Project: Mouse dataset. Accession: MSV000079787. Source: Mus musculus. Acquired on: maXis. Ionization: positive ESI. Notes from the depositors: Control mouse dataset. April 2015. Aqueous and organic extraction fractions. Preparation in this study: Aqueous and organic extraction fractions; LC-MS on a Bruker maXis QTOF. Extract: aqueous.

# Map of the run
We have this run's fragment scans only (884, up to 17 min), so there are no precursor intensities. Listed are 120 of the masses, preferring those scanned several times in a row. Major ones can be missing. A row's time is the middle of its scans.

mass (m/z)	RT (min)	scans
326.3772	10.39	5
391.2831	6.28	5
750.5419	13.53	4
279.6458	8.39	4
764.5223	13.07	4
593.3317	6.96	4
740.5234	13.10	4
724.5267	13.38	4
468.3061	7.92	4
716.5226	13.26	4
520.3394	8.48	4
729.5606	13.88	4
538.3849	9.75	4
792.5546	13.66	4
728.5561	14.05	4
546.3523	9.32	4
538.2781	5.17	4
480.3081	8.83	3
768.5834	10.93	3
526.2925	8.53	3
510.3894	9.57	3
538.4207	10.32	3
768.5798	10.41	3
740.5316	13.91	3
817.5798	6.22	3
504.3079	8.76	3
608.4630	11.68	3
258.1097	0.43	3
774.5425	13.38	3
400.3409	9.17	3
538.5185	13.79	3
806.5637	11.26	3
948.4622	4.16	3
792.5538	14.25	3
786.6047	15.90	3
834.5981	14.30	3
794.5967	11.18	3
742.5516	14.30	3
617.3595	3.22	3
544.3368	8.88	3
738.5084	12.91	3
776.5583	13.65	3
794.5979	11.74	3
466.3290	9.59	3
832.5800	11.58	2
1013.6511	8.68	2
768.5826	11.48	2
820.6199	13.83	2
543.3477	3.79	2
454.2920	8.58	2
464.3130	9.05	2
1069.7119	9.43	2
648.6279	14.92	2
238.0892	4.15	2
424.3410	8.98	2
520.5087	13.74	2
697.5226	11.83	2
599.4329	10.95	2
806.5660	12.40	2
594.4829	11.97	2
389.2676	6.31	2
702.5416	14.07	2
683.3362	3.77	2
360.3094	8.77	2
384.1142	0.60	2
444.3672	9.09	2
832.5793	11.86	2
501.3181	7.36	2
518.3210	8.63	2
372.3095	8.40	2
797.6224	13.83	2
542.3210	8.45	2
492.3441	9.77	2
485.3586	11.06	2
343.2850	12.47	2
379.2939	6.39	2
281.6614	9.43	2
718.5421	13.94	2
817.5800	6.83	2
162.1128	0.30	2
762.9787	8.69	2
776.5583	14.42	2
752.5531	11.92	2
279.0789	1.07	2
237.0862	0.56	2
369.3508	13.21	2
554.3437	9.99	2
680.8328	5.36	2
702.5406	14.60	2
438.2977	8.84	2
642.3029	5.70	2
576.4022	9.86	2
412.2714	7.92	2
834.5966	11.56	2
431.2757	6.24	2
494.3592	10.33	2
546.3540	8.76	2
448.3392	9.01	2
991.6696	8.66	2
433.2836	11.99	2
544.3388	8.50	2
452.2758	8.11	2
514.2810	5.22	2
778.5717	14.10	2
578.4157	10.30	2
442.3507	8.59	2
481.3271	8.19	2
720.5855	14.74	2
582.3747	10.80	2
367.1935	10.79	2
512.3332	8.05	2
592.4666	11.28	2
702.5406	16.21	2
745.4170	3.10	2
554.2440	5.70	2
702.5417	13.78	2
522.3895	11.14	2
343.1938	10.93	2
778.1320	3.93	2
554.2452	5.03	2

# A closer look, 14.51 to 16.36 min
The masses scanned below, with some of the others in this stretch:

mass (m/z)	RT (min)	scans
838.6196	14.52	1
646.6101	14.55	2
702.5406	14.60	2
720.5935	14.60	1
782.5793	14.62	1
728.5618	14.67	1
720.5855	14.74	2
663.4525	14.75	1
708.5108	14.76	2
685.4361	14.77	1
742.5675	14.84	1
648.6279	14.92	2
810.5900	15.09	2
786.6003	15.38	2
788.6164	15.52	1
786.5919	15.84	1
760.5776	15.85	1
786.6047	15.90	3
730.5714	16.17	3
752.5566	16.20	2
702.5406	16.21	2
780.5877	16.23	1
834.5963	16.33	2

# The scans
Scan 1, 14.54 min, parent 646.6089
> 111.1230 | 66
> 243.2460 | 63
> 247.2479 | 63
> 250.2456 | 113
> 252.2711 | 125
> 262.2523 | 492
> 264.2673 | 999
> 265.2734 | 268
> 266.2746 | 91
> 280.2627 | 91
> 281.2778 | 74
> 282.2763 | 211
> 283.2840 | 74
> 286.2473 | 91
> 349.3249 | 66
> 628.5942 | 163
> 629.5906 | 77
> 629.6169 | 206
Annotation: Fragments are those of a ceramide. Mass fits Cer 42:3;O2, C42H79NO3, as [M+H]+.
Assigned peaks:
- m/z 280.2627 C18H34NO+
- m/z 264.2673 C18H34N+
- m/z 262.2523 C18H32N+

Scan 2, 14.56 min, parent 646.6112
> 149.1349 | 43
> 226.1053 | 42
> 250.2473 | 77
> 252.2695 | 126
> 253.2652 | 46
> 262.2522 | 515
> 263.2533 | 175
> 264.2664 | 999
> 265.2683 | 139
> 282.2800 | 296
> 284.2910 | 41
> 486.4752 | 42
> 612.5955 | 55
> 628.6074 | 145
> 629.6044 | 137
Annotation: Level 3: Cer 42:3;O2 | C42H79NO3 | [M+H]+.
Assigned peaks:
- m/z 629.6044 C42H79NO2+•
- m/z 282.2800 C18H36NO+
- m/z 264.2664 C18H34N+
- m/z 262.2522 C18H32N+
- m/z 252.2695 C17H34N+

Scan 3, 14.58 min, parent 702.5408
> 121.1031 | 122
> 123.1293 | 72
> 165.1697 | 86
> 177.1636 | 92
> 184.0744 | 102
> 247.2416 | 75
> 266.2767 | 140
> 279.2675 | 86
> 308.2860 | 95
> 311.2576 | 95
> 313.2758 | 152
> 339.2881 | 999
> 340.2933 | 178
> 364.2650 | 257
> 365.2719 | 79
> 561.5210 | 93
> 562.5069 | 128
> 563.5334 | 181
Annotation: The ion is C39H77NO7P+.
Assigned peaks:
- m/z 561.5210 C37H69O3+
- m/z 364.2650 C25H34NO+
- m/z 339.2881 C21H39O3+
- m/z 313.2758 C22H35N+•
- m/z 311.2576 C19H35O3+
- m/z 279.2675 C19H35O+
- m/z 247.2416 C18H31+
- m/z 177.1636 C13H21+

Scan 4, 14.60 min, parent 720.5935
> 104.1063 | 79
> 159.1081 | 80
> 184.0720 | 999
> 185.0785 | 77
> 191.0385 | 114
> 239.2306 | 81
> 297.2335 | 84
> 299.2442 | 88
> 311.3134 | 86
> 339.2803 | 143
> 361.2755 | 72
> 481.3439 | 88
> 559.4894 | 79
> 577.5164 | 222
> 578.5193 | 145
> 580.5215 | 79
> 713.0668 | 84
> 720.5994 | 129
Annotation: Tentative composition C40H83NO7P+. This scan alone may not settle the call.
Assigned peaks:
- m/z 577.5164 C37H69O4+
- m/z 104.1063 C5H14NO+

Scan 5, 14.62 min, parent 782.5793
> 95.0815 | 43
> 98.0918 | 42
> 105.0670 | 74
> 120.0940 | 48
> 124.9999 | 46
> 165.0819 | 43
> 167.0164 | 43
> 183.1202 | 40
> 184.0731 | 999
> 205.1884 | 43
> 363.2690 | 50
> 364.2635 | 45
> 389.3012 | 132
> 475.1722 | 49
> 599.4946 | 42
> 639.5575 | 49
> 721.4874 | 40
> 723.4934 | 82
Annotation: A weak lead: SM 38:6;O3, C43H77N2O7P, [M+NH4]+.
Assigned peaks:
- m/z 364.2635 C25H34NO+
- m/z 363.2690 C26H35O+
- m/z 124.9999 C2H6O4P+

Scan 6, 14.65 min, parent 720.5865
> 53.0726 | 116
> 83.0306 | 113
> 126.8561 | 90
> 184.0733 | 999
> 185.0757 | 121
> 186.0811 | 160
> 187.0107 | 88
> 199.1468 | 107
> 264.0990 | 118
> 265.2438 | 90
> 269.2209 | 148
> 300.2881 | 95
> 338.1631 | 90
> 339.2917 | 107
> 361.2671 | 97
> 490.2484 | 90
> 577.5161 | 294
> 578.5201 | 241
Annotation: [M+H]+ of PC O-32:0, C40H82NO7P (rule-based lipid annotation).
Assigned peaks:
- m/z 577.5161 C37H69O4+
- m/z 339.2917 C24H37N+•
- m/z 300.2881 C18H38NO2+
- m/z 264.0990 C10H19NO5P+
- m/z 199.1468 C15H19+

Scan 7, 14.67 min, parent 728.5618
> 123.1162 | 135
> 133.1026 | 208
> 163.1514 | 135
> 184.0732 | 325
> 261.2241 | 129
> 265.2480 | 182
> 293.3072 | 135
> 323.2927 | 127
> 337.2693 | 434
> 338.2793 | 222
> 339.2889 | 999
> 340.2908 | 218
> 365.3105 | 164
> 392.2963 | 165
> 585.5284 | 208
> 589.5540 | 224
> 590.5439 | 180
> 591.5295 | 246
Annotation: Fragments with one fitting formula: 123.1162 C9H15+.

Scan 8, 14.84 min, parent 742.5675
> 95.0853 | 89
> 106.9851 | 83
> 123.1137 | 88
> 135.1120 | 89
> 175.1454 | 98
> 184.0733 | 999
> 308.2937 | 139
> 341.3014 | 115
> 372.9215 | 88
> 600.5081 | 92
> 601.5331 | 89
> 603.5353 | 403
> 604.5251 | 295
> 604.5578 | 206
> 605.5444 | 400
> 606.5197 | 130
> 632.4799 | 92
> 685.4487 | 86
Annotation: Fragments with one fitting formula: 135.1120 C5H15N2O2+, 95.0853 C7H11+.

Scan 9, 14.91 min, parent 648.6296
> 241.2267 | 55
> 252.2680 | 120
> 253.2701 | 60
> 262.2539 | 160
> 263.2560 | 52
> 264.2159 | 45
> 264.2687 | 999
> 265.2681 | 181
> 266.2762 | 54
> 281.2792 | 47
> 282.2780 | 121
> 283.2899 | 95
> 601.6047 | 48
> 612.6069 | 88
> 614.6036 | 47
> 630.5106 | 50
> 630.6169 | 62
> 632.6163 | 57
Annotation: ceramide; Cer 18:1;O2/24:1; C42H81NO3; [M+H]+.
Assigned peaks:
- m/z 630.6169 C42H80NO2+ (loss of H2O)
- m/z 612.6069 C42H78NO+ (loss of 2 H2O)
- m/z 282.2780 C18H36NO+
- m/z 264.2687 C18H34N+
- m/z 262.2539 C18H32N+
- m/z 252.2680 C17H34N+

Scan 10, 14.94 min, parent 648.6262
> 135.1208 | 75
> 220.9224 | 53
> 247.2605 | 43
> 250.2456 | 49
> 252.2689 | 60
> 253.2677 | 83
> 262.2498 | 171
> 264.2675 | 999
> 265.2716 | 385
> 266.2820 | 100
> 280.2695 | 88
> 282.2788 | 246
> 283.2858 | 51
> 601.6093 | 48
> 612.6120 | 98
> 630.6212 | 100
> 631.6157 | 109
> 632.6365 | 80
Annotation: Level 3: Cer 18:1;O2/24:1 | C42H81NO3 | [M+H]+. Double-bond positions are not determined.
Assigned peaks:
- m/z 282.2788 C18H36NO+
- m/z 266.2820 C18H36N+
- m/z 264.2675 C18H34N+
- m/z 252.2689 C17H34N+

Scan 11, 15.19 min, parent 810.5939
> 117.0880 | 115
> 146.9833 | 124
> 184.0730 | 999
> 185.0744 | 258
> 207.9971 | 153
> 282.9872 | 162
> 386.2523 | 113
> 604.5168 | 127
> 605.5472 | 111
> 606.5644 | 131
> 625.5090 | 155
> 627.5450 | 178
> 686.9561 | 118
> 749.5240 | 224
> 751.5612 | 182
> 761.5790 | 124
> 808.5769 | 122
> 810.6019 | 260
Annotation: Probably PC 38:4, C46H84NO8P, as [M+H]+.
Assigned peaks:
- m/z 810.6019 precursor
- m/z 751.5612 C44H80O7P+ (loss of C2H5NO)
- m/z 625.5090 C40H67NO4+•
- m/z 605.5472 C39H73O4+
- m/z 146.9833 C4H4O4P+

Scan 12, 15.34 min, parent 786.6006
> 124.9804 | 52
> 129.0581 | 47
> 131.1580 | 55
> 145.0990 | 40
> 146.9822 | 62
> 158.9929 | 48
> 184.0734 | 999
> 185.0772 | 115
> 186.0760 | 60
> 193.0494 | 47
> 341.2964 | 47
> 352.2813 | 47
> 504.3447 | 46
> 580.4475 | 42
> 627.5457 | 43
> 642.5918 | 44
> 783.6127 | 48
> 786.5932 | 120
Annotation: The ion is C44H85NO8P+.
Assigned peaks:
- m/z 786.5932 precursor
- m/z 642.5918 C39H81NO3P+
- m/z 627.5457 C38H76O4P+
- m/z 580.4475 C34H63NO4P+
- m/z 504.3447 C26H51NO6P+
- m/z 352.2813 C21H38NO3+
- m/z 193.0494 C10H9O4+

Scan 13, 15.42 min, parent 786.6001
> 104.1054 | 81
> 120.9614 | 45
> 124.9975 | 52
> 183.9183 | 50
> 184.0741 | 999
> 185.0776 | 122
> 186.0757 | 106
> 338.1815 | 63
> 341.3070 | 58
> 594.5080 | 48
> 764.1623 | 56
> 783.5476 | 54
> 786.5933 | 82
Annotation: PC 36:2, C44H84NO8P, [M+H]+; phosphatidylcholine by its class-specific fragments.
Assigned peaks:
- m/z 786.5933 precursor
- m/z 594.5080 C36H68NO5+

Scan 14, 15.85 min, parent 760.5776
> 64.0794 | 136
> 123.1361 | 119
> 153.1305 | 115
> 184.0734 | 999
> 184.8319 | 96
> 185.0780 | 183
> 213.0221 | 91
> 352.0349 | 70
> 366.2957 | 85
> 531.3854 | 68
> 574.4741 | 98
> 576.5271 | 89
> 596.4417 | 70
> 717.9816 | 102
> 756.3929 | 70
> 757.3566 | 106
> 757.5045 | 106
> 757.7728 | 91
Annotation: Probably PC 34:1, C42H82NO8P, as [M+H]+. This scan alone may not settle the call.

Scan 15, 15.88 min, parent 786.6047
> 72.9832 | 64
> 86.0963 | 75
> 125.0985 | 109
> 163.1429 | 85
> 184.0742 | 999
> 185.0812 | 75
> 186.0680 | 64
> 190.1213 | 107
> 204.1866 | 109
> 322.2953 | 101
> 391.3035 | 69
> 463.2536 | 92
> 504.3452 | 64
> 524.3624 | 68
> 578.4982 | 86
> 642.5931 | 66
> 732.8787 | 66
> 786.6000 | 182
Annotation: Tentative composition C44H85NO8P+. This scan alone may not settle the call.
Assigned peaks:
- m/z 786.6000 precursor
- m/z 642.5931 C39H81NO3P+
- m/z 504.3452 C26H51NO6P+
- m/z 190.1213 C12H16NO+
- m/z 185.0812 C9H13O4+
- m/z 86.0963 C5H12N+

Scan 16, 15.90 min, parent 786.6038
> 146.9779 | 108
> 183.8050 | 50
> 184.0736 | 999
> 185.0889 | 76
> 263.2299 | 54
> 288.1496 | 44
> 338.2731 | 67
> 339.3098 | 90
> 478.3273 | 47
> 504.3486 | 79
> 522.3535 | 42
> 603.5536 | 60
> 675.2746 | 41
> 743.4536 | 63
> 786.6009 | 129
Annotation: Tentative composition C44H85NO8P+. This scan alone may not settle the call.
Assigned peaks:
- m/z 786.6009 precursor
- m/z 522.3535 C26H53NO7P+
- m/z 478.3273 C24H49NO6P+

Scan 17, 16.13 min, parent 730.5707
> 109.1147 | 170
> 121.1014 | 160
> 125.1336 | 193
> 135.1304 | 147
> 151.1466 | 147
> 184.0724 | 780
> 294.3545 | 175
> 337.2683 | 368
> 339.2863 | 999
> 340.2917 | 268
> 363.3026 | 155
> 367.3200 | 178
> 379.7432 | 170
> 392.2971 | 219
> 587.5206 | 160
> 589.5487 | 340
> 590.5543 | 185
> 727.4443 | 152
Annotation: Tentative composition C41H81NO7P+.
Assigned peaks:
- m/z 367.3200 C23H43O3+
- m/z 339.2863 C21H39O3+
- m/z 121.1014 C9H13+

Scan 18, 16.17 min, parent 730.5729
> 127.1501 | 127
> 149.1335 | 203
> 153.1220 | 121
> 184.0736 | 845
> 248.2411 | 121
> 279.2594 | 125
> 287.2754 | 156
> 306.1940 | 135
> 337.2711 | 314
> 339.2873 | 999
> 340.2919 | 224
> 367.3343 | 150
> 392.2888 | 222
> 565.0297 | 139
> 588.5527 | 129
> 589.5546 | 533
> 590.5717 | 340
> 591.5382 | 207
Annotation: Tentative composition C41H81NO7P+.
Assigned peaks:
- m/z 589.5546 C39H73O3+
- m/z 392.2888 C20H43NO4P+
- m/z 367.3343 C27H43+
- m/z 339.2873 C21H39O3+
- m/z 337.2711 C21H37O3+

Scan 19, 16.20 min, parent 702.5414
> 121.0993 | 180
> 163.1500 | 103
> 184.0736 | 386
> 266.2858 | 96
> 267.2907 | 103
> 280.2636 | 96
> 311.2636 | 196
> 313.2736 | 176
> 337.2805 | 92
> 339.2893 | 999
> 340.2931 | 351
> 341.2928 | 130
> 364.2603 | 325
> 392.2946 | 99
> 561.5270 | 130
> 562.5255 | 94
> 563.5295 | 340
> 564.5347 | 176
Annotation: The ion is C39H77NO7P+.
Assigned peaks:
- m/z 564.5347 C36H70NO3+
- m/z 339.2893 C21H39O3+
- m/z 313.2736 C19H37O3+
- m/z 280.2636 C18H34NO+

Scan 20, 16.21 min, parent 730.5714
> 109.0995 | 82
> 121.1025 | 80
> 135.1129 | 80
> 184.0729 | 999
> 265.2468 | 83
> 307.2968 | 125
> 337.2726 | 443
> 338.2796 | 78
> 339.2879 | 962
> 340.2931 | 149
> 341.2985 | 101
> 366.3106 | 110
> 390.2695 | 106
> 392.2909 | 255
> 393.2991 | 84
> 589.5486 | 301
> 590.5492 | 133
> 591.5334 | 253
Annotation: The ion is C41H81NO7P+. Class: Glycerophospholipids.
Assigned peaks:
- m/z 591.5334 C38H71O4+
- m/z 393.2991 C24H41O4+
- m/z 366.3106 C19H45NO3P+
- m/z 339.2879 C21H39O3+
- m/z 338.2796 C17H41NO3P+
- m/z 337.2726 C21H37O3+
- m/z 307.2968 C21H39O+

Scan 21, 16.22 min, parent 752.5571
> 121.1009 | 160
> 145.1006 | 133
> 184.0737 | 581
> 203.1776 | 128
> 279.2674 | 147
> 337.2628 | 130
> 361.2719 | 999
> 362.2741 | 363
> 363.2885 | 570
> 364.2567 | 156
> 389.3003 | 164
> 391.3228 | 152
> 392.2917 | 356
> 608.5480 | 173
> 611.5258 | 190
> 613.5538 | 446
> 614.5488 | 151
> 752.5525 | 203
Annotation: The ion is C43H79NO7P+.
Assigned peaks:
- m/z 752.5525 precursor
- m/z 614.5488 C40H72NO3+
- m/z 613.5538 C41H73O3+
- m/z 391.3228 C28H41N+•
- m/z 363.2885 C23H39O3+
- m/z 361.2719 C23H37O3+
- m/z 279.2674 C19H35O+
- m/z 203.1776 C15H23+
- m/z 145.1006 C11H13+
- m/z 121.1009 C9H13+

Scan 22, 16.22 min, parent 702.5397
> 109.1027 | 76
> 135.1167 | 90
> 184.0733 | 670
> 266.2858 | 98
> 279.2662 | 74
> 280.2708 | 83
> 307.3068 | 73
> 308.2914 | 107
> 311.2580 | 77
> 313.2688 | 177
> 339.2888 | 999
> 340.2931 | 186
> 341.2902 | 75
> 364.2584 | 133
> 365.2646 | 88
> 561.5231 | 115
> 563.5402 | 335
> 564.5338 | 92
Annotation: The ion is C39H77NO7P+.
Assigned peaks:
- m/z 564.5338 C36H70NO3+
- m/z 563.5402 C37H71O3+
- m/z 561.5231 C37H69O3+
- m/z 364.2584 C18H39NO4P+
- m/z 339.2888 C21H39O3+
- m/z 311.2580 C19H35O3+
- m/z 279.2662 C19H35O+
- m/z 135.1167 C10H15+

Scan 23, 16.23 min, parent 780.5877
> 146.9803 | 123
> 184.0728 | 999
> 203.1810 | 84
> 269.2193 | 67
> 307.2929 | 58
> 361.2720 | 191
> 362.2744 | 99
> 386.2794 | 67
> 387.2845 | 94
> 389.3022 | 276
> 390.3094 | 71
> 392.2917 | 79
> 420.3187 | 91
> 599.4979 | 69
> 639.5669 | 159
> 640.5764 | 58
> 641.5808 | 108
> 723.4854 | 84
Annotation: The ion is C45H83NO7P+.
Assigned peaks:
- m/z 640.5764 C39H79NO3P+
- m/z 639.5669 C43H75O3+
- m/z 599.4979 C39H67O4+
- m/z 390.3094 C21H45NO3P+
- m/z 389.3022 C25H41O3+
- m/z 386.2794 C21H41NO3P+
- m/z 361.2720 C23H37O3+

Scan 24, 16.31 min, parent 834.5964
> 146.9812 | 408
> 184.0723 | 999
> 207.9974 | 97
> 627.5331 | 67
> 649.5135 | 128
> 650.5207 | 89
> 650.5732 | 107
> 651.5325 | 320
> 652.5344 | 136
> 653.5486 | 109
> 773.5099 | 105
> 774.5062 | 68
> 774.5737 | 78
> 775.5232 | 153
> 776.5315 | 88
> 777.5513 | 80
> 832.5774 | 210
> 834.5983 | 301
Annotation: Probably PC 40:6, C48H84NO8P, as [M+H]+. This scan alone may not settle the call.
Assigned peaks:
- m/z 834.5983 precursor
- m/z 775.5232 C45H76O8P+ (loss of C3H9N)
- m/z 774.5737 C46H81NO6P+ (loss of C2H4O2)
- m/z 627.5331 C41H71O4+

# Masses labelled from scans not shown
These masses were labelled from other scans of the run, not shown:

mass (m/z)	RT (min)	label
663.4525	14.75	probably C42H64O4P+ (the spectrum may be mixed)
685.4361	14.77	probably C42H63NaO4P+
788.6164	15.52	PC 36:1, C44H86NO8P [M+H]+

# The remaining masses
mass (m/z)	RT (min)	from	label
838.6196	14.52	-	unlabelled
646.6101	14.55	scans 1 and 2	Cer 42:3;O2, C42H79NO3 [M+H]+
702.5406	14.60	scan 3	C39H77NO7P+
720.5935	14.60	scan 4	tentatively C40H83NO7P+
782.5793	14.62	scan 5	tentatively SM 38:6;O3, C43H77N2O7P [M+NH4]+
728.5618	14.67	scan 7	unlabelled
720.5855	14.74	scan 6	PC O-32:0, C40H82NO7P [M+H]+
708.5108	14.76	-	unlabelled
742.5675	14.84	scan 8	unlabelled
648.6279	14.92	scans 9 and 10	Cer 18:1;O2/24:1, C42H81NO3 [M+H]+
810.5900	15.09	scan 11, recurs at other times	likely PC 38:4, C46H84NO8P [M+H]+ (perhaps background, or a peak's tail)
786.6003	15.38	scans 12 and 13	PC 36:2, C44H84NO8P [M+H]+
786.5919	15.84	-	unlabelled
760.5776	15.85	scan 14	likely PC 34:1, C42H82NO8P [M+H]+
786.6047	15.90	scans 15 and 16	tentatively C44H85NO8P+
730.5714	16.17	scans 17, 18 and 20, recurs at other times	tentatively C41H81NO7P+ (perhaps background, or a peak's tail)
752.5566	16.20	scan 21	C43H79NO7P+
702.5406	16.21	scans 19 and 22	C39H77NO7P+
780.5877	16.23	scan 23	C45H83NO7P+
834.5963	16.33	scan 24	likely PC 40:6, C48H84NO8P [M+H]+